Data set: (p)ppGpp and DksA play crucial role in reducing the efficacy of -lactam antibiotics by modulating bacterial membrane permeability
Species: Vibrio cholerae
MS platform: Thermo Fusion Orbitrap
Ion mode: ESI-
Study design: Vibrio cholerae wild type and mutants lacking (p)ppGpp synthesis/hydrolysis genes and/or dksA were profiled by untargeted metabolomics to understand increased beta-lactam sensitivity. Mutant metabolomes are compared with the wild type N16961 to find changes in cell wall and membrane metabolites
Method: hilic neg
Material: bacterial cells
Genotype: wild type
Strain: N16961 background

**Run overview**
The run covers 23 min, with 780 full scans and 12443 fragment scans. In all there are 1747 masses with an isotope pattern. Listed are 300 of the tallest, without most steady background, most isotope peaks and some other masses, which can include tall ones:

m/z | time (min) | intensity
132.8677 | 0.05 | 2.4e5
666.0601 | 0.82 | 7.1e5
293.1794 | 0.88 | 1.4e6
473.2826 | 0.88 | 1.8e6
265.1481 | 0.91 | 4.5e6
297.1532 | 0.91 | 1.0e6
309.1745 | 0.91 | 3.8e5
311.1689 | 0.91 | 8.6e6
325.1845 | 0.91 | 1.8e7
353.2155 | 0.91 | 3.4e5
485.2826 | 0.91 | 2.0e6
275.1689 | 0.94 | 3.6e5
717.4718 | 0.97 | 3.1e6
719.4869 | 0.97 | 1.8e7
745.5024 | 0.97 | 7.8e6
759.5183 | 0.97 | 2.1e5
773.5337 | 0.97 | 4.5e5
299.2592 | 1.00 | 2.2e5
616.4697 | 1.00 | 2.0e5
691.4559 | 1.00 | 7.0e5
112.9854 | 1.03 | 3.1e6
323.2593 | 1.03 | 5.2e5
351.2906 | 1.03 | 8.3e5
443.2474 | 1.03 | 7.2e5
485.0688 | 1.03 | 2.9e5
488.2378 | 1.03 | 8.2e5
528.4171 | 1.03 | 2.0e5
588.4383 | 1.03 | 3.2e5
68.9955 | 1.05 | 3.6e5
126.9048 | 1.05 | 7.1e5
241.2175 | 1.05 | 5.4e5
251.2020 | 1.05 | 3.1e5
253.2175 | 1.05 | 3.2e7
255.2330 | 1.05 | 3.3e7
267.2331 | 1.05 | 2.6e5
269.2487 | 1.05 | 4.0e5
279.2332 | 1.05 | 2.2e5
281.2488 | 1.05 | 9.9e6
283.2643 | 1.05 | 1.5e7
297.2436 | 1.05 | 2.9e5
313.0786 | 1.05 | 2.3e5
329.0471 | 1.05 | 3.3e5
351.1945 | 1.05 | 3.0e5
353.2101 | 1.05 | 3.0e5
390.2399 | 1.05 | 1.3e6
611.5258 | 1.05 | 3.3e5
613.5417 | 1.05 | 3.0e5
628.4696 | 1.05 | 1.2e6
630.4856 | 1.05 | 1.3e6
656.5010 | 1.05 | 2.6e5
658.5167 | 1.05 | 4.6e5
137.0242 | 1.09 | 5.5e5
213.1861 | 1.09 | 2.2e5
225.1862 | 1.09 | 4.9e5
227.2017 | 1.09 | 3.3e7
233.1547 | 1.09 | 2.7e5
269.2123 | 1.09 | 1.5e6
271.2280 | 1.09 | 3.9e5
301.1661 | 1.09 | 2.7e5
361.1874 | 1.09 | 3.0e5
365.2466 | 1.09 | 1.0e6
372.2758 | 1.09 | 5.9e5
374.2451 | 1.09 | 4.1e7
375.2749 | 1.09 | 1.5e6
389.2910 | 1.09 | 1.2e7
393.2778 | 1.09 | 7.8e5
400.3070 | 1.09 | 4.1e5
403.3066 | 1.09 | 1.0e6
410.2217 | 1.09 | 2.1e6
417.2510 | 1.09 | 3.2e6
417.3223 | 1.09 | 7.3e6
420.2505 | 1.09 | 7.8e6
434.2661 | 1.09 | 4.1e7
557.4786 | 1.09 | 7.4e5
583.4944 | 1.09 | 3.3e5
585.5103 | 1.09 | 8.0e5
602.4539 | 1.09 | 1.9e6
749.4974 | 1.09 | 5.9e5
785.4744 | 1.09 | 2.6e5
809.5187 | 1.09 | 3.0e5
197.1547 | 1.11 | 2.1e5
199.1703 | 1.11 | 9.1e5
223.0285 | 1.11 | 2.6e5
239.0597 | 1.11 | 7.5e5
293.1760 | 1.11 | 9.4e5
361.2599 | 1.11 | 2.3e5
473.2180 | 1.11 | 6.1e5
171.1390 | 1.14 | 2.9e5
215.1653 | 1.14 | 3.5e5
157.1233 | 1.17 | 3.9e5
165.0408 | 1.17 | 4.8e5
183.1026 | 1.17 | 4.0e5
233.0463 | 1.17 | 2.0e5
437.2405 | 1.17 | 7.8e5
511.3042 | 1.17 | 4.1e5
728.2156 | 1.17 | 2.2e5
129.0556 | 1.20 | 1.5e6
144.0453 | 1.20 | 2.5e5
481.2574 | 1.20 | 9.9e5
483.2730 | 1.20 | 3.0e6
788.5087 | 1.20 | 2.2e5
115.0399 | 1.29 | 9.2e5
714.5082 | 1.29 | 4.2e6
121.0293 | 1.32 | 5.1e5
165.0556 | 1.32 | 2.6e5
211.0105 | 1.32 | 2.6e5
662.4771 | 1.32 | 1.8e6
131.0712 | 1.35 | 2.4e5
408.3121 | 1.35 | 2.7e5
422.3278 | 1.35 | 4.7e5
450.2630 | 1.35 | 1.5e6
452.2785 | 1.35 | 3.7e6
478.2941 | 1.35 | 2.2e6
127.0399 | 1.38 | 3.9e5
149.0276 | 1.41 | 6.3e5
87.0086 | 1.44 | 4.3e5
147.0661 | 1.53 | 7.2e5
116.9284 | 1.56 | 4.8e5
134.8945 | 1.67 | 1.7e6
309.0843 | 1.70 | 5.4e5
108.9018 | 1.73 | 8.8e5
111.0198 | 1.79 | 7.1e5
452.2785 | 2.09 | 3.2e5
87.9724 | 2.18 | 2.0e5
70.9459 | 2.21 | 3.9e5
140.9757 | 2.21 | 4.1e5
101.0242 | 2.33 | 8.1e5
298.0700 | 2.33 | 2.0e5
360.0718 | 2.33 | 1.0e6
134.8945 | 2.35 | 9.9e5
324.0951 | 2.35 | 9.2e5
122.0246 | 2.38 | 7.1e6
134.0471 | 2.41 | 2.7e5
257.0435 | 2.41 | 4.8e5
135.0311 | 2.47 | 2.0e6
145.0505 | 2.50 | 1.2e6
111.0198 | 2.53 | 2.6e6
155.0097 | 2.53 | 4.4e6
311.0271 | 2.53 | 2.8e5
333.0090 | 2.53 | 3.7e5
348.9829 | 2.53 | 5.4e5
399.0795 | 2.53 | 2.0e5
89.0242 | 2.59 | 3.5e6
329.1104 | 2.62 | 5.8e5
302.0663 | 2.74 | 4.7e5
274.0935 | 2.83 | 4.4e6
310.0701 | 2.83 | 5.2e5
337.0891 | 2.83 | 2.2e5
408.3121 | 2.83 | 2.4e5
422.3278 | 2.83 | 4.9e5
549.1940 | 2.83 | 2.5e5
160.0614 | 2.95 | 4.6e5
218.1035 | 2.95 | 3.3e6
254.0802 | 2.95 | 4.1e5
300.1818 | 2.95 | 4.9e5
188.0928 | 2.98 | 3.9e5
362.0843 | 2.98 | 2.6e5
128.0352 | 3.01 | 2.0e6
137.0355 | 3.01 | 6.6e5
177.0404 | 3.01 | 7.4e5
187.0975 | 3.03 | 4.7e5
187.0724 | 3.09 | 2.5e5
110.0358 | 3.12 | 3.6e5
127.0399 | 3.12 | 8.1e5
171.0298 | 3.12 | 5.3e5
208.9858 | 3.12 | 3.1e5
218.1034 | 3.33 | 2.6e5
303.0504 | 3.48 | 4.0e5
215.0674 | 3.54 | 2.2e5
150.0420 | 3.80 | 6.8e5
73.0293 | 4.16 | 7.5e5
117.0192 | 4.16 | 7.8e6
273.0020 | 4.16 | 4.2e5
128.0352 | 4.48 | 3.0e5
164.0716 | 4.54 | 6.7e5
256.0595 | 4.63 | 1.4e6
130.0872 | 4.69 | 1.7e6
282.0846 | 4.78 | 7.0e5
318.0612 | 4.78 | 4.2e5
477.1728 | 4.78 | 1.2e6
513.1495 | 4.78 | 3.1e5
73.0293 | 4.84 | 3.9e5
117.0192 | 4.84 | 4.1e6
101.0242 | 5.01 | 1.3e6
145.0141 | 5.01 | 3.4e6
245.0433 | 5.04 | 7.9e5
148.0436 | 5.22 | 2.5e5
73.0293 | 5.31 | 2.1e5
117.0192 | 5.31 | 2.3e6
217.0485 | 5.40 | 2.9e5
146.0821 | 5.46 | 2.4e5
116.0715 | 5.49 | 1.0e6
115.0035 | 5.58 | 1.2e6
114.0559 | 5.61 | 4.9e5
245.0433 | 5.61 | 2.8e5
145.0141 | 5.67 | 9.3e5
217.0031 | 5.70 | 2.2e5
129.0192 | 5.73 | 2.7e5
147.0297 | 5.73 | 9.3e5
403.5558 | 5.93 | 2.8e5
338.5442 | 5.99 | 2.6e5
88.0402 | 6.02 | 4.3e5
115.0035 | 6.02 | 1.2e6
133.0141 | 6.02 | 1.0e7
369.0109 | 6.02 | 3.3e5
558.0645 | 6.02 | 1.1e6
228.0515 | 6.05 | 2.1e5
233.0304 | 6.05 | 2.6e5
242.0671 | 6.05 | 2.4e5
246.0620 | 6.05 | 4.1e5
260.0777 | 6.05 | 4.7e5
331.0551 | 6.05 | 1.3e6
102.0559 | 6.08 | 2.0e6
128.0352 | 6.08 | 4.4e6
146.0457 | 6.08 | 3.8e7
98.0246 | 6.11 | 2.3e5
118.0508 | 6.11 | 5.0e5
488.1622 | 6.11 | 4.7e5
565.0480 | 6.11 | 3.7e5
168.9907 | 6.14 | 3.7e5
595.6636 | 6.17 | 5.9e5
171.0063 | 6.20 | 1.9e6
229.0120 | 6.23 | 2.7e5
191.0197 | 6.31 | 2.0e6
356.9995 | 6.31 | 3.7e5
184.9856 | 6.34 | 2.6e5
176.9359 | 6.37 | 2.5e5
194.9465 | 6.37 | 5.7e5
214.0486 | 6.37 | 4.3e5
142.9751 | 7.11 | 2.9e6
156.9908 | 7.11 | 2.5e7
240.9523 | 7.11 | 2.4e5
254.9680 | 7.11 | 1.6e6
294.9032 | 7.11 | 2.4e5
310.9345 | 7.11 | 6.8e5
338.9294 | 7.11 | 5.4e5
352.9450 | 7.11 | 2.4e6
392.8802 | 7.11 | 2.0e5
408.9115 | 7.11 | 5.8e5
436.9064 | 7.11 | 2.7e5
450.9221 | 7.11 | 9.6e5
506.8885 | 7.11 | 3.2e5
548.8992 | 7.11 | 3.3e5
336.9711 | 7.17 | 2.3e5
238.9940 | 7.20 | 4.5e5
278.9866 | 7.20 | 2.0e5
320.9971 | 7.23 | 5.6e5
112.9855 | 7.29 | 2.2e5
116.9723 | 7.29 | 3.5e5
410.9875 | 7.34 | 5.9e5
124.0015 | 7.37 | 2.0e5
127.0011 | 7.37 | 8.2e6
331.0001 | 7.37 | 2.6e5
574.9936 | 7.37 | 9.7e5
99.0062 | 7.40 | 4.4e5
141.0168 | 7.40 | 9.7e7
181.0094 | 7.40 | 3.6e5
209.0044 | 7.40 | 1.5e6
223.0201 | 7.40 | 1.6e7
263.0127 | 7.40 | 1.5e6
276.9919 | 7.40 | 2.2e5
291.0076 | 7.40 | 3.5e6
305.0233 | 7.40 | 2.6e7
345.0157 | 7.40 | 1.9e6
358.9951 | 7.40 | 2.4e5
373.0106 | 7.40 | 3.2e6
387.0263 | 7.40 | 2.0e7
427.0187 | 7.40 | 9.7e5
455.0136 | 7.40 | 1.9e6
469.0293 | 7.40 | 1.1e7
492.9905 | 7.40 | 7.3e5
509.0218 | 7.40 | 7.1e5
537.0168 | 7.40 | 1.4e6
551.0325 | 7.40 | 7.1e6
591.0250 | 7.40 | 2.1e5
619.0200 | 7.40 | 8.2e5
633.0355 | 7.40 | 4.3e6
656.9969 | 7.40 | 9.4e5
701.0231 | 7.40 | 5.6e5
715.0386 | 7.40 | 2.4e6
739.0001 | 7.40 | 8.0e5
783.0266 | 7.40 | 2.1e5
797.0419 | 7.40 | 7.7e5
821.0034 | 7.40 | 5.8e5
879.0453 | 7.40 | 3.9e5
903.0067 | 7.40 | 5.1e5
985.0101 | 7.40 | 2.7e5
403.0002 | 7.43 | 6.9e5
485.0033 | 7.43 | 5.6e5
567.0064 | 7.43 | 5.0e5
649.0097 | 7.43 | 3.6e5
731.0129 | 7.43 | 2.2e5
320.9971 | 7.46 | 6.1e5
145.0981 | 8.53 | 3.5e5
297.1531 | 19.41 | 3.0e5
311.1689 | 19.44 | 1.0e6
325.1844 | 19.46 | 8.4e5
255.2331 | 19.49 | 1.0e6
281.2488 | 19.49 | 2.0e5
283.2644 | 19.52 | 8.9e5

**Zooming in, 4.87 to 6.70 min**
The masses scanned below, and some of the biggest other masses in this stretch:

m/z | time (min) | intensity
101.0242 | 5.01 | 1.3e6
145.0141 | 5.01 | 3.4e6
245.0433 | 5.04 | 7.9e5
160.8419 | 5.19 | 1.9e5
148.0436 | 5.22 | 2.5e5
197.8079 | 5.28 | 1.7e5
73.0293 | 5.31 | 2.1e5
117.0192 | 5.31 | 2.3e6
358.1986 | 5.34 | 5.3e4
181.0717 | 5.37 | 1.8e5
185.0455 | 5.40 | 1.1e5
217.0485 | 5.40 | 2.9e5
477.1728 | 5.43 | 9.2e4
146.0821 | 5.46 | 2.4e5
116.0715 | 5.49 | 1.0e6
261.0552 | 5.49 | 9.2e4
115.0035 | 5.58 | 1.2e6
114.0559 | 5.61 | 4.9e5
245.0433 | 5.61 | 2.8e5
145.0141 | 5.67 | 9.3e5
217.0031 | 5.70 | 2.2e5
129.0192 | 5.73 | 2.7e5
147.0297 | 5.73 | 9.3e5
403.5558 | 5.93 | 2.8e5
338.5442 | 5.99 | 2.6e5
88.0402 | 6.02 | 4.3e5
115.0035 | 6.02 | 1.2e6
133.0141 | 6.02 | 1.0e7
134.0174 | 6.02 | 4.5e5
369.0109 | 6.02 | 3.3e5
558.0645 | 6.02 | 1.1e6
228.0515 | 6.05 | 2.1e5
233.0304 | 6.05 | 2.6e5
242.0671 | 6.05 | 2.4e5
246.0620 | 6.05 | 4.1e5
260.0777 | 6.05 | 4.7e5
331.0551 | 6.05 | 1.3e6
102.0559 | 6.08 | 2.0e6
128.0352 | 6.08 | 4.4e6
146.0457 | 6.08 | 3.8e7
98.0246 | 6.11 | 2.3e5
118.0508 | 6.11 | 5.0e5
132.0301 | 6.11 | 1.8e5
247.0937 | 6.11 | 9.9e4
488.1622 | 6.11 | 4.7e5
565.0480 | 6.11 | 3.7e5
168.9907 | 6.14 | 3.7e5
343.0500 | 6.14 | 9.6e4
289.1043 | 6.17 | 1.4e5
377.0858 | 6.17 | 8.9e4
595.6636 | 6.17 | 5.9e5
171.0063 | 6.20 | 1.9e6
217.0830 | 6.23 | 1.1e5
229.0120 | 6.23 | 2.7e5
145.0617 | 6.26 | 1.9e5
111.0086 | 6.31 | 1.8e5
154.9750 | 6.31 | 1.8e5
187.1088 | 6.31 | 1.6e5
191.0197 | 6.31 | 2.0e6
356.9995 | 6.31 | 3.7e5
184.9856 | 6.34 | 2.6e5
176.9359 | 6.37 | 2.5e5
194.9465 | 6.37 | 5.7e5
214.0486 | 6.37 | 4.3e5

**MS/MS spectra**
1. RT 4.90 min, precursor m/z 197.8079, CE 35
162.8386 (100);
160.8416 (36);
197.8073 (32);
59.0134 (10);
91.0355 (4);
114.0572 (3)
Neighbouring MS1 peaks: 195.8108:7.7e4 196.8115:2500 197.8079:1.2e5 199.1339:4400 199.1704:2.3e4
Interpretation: Reads as inorganic or metal-containing ion.

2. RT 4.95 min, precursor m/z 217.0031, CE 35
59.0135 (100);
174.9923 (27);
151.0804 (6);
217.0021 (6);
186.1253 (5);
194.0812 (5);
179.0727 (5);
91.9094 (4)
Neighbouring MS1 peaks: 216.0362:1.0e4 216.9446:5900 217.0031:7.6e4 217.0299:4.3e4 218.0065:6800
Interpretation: Mass differences fit C2H2O to 174.9923. Ranked ion formulas (unconfirmed): C4H11O6P2-, score 0.18.

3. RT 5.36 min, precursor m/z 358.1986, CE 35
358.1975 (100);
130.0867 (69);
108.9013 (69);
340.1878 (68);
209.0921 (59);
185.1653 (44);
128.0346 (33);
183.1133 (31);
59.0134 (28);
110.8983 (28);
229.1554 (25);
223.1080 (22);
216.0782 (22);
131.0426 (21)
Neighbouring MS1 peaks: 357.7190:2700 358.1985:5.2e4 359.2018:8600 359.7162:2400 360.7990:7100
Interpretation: C16H28N3O6-; most likely C16H29N3O6 as [M-H]-. No structure assigned.
Candidates for C16H29N3O6 [M-H]-, with the chance of each: Glu-Val-Ile, CCC(C)C(NC(=O)C(NC(=O)C(N)CCC(=O)O)C(C)C)C(=O)O, p=6% | Glu-Val-Leu, CC(C)CC(NC(=O)C(NC(=O)C(N)CCC(=O)O)C(C)C)C(=O)O, p=4% | not listed, p=90%
Peak assignments: 59.0134 = C2H3O2- | 128.0346 = C5H6NO3- | 130.0867 = C6H12NO2- | 183.1133 = C9H15N2O2- | 185.1653 = C10H21N2O- | 209.0921 = C10H13N2O3- | 216.0782 = C13H12O3-• | 223.1080 = C11H15N2O3- | 229.1554 = C11H21N2O3- | 340.1878 = C16H26N3O5- | 358.1975 = C16H28N3O6- precursor

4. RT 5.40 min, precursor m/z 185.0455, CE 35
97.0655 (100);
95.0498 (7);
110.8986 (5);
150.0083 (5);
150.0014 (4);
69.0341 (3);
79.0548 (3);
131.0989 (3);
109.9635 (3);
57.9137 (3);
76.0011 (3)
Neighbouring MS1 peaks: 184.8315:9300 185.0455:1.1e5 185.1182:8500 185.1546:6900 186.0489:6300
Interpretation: C8H9O5-; most likely C8H10O5 as [M-H]-. No structure assigned.
Candidates for C8H10O5 [M-H]-, with the chance of each: 3-(2-hydroxy-4-methyl-5-oxo-2H-furan-3-yl)propanoic acid, CC1=C(CCC(=O)O)C(O)OC1=O, p=10% | not listed, p=90%
Peak assignments: 95.0498 = C6H7O- | 97.0655 = C6H9O-

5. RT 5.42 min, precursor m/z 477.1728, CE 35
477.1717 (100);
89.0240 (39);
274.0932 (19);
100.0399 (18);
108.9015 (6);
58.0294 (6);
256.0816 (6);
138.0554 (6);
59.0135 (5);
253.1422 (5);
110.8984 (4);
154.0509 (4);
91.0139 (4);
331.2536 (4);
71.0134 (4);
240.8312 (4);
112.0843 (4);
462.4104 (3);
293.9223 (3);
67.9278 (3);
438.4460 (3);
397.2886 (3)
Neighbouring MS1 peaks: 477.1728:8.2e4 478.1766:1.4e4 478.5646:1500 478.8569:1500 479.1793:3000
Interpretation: [M-H]- of C19H30N2O12; best candidate, uncertain: (NAG)(anNAM)-None, CC(=O)NC1C(OC2C3COC(O3)C(NC(C)=O)C2OC(C)C(=O)O)OC(CO)C(O)C1O.
Candidates for C19H30N2O12 [M-H]-, with the chance of each: (NAG)(anNAM)-None, CC(=O)NC1C(OC2C3COC(O3)C(NC(C)=O)C2OC(C)C(=O)O)OC(CO)C(O)C1O, p=62% | not listed, p=38%
Peak assignments: 58.0294 = C2H4NO- | 59.0135 = C2H3O2- | 71.0134 = C3H3O2- | 89.0240 = C3H5O3- | 100.0399 = C4H6NO2- | 138.0554 = C7H8NO2- | 154.0509 = C7H8NO3- | 256.0816 = C11H14NO6- | 274.0932 = C11H16NO7- | 477.1717 = C19H29N2O12- precursor

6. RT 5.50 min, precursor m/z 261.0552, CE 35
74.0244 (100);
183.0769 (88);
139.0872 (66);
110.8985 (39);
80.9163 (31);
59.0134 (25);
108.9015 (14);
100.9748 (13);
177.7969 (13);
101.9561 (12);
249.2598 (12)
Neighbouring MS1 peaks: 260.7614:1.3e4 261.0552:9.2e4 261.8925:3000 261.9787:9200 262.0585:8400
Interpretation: C9H13N2O5S-; most likely C9H14N2O5S as [M-H]-. No structure assigned.
Candidates for C9H14N2O5S [M-H]-, with the chance of each: O=C(O)CNC(=O)C1CCSCC(C(=O)O)N1 (in silico), p=13% | O=C(O)C(CS)NC(=O)C1CCCN1C(=O)O (in silico), p=4% | not listed, p=83%
Peak assignments: 59.0134 = C2H3O2- | 74.0244 = C2H4NO2- | 139.0872 = C7H11N2O- | 183.0769 = C8H11N2O3-

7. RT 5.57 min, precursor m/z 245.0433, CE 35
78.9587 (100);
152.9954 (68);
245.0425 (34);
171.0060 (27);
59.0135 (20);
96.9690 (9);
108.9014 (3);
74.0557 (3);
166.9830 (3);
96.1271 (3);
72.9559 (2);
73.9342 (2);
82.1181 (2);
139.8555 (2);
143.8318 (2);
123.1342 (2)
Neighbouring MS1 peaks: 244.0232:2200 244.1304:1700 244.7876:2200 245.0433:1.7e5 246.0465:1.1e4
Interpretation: Ion formula C6H14O8P-; adduct and structure open.
Peak assignments: 59.0135 = C2H3O2- | 78.9587 = O3P- | 96.9690 = H2O4P- | 152.9954 = C3H6O5P- | 171.0060 = C3H8O6P- | 245.0425 = C6H14O8P- precursor

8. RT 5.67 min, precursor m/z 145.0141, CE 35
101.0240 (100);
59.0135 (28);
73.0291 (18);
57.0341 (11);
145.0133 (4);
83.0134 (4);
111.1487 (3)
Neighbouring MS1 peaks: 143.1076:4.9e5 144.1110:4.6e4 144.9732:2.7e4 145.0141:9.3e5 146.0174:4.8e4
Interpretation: C5H5O5-; most likely C5H6O5 as [M-H]-. No structure assigned.
Candidates for C5H6O5 [M-H]-, with the chance of each: Alpha-ketoglutaric acid, O=C(O)CCC(=O)C(=O)O, p=19% | 2-(carboxymethyl)oxirane-2-carboxylic acid, O=C(O)CC1(C(=O)O)CO1, p=6% | 5-hydroxy-2,4-dioxopentanoic acid, O=C(CO)CC(=O)C(=O)O, p=4% | oxetane-2,3-dicarboxylic acid, O=C(O)C1COC1C(=O)O, p=4% | not listed, p=67%
Peak assignments: 57.0341 = C3H5O- | 59.0135 = C2H3O2- | 73.0291 = C3H5O2- | 101.0240 = C4H5O3- | 145.0133 = C5H5O5- precursor

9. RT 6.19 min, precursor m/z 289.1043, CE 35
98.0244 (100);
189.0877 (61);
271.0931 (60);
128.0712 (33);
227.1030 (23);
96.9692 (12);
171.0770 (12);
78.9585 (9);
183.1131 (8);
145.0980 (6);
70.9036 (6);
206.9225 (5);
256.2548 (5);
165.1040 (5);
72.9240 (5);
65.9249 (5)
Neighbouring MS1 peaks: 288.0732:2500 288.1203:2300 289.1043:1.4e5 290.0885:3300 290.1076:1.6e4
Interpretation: [M-H]- of C11H18N2O7; best candidate, uncertain: N-succinyl-LL-2,6-diaminopimelic acid, NC(CCCC(NC(=O)CCC(=O)O)C(=O)O)C(=O)O. Class: Carboxylic acids and derivatives.
Candidates for C11H18N2O7 [M-H]-, with the chance of each: N-succinyl-LL-2,6-diaminopimelic acid, NC(CCCC(NC(=O)CCC(=O)O)C(=O)O)C(=O)O, p=55% | not listed, p=45%
Peak assignments: 98.0244 = C4H4NO2- | 128.0712 = C6H10NO2- | 145.0980 = C6H13N2O2- | 171.0770 = C7H11N2O3- | 183.1131 = C9H15N2O2- | 189.0877 = C7H13N2O4- | 227.1030 = C10H15N2O4- | 271.0931 = C11H15N2O6-

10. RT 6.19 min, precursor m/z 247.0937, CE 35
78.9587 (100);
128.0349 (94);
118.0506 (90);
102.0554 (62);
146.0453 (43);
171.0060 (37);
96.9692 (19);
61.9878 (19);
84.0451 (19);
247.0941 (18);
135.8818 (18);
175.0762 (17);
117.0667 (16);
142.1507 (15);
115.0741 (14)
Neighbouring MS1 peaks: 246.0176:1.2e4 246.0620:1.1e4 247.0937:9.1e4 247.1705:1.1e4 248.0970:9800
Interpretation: Ion formula C9H15N2O6-; adduct and structure open.
Peak assignments: 84.0451 = C4H6NO- | 102.0554 = C4H8NO2- | 117.0667 = C4H9N2O2- | 118.0506 = C4H8NO3- | 128.0349 = C5H6NO3- | 146.0453 = C5H8NO4- | 247.0941 = C9H15N2O6- precursor

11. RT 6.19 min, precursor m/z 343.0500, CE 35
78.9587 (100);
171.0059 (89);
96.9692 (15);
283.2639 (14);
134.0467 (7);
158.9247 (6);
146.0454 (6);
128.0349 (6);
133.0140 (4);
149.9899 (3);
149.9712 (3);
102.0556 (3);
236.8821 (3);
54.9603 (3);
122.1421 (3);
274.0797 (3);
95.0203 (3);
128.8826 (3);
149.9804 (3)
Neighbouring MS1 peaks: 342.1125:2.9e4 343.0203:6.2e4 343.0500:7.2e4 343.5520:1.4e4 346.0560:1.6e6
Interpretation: Unassigned. The spectrum may be mixed.

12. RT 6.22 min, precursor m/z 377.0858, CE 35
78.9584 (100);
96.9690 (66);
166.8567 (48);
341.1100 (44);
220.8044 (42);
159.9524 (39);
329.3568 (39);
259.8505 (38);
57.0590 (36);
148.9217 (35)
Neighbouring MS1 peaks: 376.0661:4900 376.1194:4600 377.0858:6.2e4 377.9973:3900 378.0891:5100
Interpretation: Ion formula C11H22O12P-; adduct and structure open. Some main peaks are unassigned, so the spectrum may be mixed.

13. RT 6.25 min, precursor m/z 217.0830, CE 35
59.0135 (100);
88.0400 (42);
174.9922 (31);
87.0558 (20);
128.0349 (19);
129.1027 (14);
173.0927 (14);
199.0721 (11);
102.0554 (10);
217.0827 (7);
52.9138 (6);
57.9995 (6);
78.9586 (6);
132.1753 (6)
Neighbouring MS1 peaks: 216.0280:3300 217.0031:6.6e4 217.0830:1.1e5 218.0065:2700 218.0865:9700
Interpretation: C8H13N2O5-; most likely C8H14N2O5 as [M-H]-. No structure assigned.
Candidates for C8H14N2O5 [M-H]-, with the chance of each: Alanine glutamate, CC(N)C(=O)NC(CCC(=O)O)C(=O)O, p=22% | CC(=O)OCC(NC(=O)C(C)N)C(=O)O (in silico), p=13% | not listed, p=65%
Peak assignments: 59.0135 = C2H3O2- | 87.0558 = C3H7N2O- | 88.0400 = C3H6NO2- | 102.0554 = C4H8NO2- | 128.0349 = C5H6NO3- | 129.1027 = C6H13N2O- | 173.0927 = C7H13N2O3- | 199.0721 = C8H11N2O4- | 217.0827 = C8H13N2O5- precursor

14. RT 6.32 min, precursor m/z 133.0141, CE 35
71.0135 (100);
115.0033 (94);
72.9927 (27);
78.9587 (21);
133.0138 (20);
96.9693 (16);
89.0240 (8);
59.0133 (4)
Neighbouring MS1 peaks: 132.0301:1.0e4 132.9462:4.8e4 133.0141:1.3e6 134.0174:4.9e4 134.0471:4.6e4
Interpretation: Ion formula C4H5O5-; adduct and structure open.
Peak assignments: 59.0133 = C2H3O2- | 71.0135 = C3H3O2- | 72.9927 = C2HO3- | 89.0240 = C3H5O3- | 115.0033 = C4H3O4- | 133.0138 = C4H5O5- precursor

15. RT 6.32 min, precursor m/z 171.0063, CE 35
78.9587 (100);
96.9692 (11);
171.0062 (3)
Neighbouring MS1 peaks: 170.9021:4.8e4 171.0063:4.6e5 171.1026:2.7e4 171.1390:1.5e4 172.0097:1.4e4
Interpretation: Ion formula C3H8O6P-; adduct and structure open.
Peak assignments: 78.9587 = O3P- | 96.9692 = H2O4P- | 171.0062 = C3H8O6P- precursor

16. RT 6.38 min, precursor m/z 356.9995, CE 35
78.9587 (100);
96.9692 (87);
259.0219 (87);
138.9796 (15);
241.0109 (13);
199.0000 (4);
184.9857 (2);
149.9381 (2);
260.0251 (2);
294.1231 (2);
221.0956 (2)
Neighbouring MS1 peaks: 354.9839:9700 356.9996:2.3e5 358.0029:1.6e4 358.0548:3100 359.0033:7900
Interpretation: Ion formula C6H15O13P2-; adduct and structure open.
Peak assignments: 78.9587 = O3P- | 96.9692 = H2O4P- | 138.9796 = C2H4O5P- | 259.0219 = C6H12O9P-

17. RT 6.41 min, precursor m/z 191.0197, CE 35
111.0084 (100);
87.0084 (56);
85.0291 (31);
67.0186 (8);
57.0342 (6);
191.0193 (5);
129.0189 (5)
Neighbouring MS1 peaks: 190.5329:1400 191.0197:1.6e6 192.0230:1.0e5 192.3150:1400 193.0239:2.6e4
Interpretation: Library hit: Citric acid; C6H8O7; [M-H]-; OC(=O)CC(O)(CC(=O)O)C(=O)O.
Peak assignments: 57.0342 = C3H5O- | 67.0186 = C4H3O- | 85.0291 = C4H5O2- | 87.0084 = C3H3O3- | 111.0084 = C5H3O3- | 129.0189 = C5H5O4- | 191.0193 = C6H7O7- precursor

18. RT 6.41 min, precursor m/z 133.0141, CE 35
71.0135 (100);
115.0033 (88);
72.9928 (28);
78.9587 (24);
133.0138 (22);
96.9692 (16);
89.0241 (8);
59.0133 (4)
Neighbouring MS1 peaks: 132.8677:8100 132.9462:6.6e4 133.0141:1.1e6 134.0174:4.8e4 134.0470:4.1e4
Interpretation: Ion formula C4H5O5-; adduct and structure open.
Peak assignments: 59.0133 = C2H3O2- | 71.0135 = C3H3O2- | 72.9928 = C2HO3- | 89.0241 = C3H5O3- | 115.0033 = C4H3O4- | 133.0138 = C4H5O5- precursor

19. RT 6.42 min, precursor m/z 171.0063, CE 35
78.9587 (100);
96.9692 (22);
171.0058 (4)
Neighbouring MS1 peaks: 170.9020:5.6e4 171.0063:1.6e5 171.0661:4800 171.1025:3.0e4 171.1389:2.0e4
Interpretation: Ion formula C3H8O6P-; adduct and structure open.
Peak assignments: 78.9587 = O3P- | 96.9692 = H2O4P- | 171.0058 = C3H8O6P- precursor

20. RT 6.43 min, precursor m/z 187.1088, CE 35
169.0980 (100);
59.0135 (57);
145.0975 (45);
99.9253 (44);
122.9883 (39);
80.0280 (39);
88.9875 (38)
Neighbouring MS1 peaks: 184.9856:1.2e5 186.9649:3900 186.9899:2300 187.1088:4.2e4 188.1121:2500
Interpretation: Ion formula C8H15N2O3-; adduct and structure open.
Candidates for C8H16N2O3 [M-H]-, with the chance of each: CC(C)NC(=O)CCC(N)C(=O)O, p=8% | 2,8-diamino-8-oxooctanoic acid, NC(=O)CCCCCC(N)C(=O)O, p=4% | not listed, p=88%
Peak assignments: 59.0135 = C2H3O2- | 145.0975 = C6H13N2O2- | 169.0980 = C8H13N2O2-

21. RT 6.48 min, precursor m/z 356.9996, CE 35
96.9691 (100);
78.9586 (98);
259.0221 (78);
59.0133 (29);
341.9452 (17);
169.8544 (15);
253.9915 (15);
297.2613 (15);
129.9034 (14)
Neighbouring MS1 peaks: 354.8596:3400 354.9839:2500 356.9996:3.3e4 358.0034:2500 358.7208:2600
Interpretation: Ion formula C6H15O13P2-; adduct and structure open.
Peak assignments: 59.0133 = C2H3O2- | 78.9586 = O3P- | 96.9691 = H2O4P- | 259.0221 = C6H12O9P-

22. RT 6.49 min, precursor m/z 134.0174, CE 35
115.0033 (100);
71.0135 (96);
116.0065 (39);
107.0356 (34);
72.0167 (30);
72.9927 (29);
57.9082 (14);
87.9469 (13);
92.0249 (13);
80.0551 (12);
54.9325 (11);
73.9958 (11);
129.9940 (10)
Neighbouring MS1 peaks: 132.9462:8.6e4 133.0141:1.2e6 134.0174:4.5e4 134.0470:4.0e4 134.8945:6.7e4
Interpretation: Ion formula probably C4H5O5-. What was isolated is the M+1 isotope of that ion.

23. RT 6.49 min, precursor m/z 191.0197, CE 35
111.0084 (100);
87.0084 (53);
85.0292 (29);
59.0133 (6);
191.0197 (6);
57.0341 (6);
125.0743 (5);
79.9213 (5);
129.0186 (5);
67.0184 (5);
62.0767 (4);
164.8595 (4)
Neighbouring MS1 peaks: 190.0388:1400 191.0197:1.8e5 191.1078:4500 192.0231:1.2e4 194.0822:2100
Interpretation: C6H8O7, seen as [M-H]-. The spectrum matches Citric acid, O=C(O)CC(O)(CC(=O)O)C(=O)O (MSI level 2).
Peak assignments: 57.0341 = C3H5O- | 59.0133 = C2H3O2- acetate or sugar cross-ring ion | 67.0184 = C4H3O- | 85.0292 = C4H5O2- | 87.0084 = C3H3O3- | 111.0084 = C5H3O3- | 129.0186 = C5H5O4- | 191.0197 = C6H7O7- precursor

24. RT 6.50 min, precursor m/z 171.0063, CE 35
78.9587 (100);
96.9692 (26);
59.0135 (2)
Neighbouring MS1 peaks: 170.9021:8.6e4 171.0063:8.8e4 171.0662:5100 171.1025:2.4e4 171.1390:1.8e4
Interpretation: Ion formula C3H8O6P-; adduct and structure open.
Peak assignments: 78.9587 = O3P- | 96.9692 = H2O4P-

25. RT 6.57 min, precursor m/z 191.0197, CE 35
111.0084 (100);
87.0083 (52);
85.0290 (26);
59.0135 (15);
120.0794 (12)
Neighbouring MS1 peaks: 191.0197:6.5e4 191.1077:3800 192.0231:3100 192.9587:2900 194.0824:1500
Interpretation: Ion formula C6H7O7-; adduct and structure open.
Peak assignments: 59.0135 = C2H3O2- | 85.0290 = C4H5O2- | 87.0083 = C3H3O3- | 111.0084 = C5H3O3-

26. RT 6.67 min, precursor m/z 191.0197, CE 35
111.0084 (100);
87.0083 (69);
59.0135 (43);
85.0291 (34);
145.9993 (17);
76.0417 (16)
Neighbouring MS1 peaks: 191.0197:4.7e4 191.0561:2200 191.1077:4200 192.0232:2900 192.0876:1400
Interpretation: Ion formula C6H7O7-; adduct and structure open. Class: Carboxylic acids and derivatives.
Peak assignments: 59.0135 = C2H3O2- | 85.0291 = C4H5O2- | 87.0083 = C3H3O3- | 111.0084 = C5H3O3-

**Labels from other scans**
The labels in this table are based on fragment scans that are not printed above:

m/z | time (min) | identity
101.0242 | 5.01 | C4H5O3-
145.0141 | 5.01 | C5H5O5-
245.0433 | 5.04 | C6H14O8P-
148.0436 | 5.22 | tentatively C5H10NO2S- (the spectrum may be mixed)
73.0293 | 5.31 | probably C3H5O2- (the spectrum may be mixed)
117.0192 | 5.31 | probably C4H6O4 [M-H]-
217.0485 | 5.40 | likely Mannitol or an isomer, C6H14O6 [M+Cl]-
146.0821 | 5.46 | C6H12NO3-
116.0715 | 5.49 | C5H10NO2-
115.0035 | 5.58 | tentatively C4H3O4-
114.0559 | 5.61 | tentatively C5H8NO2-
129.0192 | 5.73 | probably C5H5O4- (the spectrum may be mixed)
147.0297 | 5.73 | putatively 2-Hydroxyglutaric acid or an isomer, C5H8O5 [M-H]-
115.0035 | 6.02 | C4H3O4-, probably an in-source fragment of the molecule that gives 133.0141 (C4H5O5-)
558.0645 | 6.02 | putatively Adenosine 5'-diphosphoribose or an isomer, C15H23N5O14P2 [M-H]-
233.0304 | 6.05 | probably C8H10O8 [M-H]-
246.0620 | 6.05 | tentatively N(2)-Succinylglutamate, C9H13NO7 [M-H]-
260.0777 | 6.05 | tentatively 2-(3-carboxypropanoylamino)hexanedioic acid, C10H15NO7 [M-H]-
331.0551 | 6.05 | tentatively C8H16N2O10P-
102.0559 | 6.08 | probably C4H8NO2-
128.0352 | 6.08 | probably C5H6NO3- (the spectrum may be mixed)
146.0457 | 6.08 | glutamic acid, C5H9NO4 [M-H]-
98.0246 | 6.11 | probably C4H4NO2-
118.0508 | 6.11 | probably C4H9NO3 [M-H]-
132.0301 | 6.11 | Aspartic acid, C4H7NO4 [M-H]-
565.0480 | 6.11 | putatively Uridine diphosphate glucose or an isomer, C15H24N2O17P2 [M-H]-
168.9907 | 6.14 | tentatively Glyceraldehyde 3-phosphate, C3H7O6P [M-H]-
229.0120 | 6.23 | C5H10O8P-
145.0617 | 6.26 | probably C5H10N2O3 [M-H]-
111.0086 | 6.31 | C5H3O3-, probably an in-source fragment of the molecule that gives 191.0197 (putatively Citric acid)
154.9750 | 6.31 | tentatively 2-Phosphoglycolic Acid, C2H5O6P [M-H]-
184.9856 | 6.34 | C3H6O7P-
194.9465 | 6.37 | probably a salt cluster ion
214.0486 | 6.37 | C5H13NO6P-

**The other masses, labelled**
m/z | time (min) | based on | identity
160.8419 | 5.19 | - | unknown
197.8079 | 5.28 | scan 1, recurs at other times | probably an inorganic or metal-containing ion (perhaps background, or a peak's tail)
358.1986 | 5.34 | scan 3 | probably C16H29N3O6 [M-H]-
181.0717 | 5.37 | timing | probably [M-H]- of the molecule that gives 217.0485 (likely Mannitol or an isomer)
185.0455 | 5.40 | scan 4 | probably C8H10O5 [M-H]-
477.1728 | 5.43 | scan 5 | tentatively (NAG)(anNAM)-None, C19H30N2O12 [M-H]-
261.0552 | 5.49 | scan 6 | probably C9H14N2O5S [M-H]-
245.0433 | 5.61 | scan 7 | C6H14O8P-
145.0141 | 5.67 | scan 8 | probably C5H6O5 [M-H]-
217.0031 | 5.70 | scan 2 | unknown
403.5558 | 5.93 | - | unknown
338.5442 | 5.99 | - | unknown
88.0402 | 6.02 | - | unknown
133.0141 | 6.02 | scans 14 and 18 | C4H5O5-
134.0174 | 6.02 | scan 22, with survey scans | probably an isotope peak of 133.0141
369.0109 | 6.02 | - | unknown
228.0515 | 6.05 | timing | probably [M-H-H2O]- of the molecule that gives 246.0620 (tentatively N(2)-Succinylglutamate)
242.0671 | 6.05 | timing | probably [M-H-H2O]- of the molecule that gives 260.0777 (tentatively 2-(3-carboxypropanoylamino)hexanedioic acid)
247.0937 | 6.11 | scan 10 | C9H15N2O6-
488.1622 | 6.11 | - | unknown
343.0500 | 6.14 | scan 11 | unknown
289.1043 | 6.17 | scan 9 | tentatively N-succinyl-LL-2,6-diaminopimelic acid, C11H18N2O7 [M-H]-
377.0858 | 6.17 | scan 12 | probably C11H22O12P- (the spectrum may be mixed)
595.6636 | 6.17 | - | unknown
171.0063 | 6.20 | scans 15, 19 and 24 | C3H8O6P-
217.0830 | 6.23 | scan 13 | probably C8H14N2O5 [M-H]-
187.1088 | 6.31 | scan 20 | C8H15N2O3-
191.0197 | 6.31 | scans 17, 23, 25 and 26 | putatively Citric acid, C6H8O7 [M-H]-
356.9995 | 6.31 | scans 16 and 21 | C6H15O13P2-
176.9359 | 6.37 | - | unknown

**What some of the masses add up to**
- At 5.40 min, 2 masses probably come from one molecule, likely Mannitol or an isomer (C6H14O6): 217.0485 [M+Cl]- and 181.0717 [M-H]-.
- At 6.05 min, 2 masses probably come from one molecule, tentatively 2-(3-carboxypropanoylamino)hexanedioic acid (C10H15NO7): 260.0777 [M-H]- and 242.0671 [M-H-H2O]-.
- At 6.05 min, 2 masses probably come from one molecule, tentatively N(2)-Succinylglutamate (C9H13NO7): 246.0620 [M-H]- and 228.0515 [M-H-H2O]-.
- At 6.31 min, 2 masses probably come from one molecule, putatively Citric acid (C6H8O7): 191.0197 [M-H]- and 111.0086 fragment.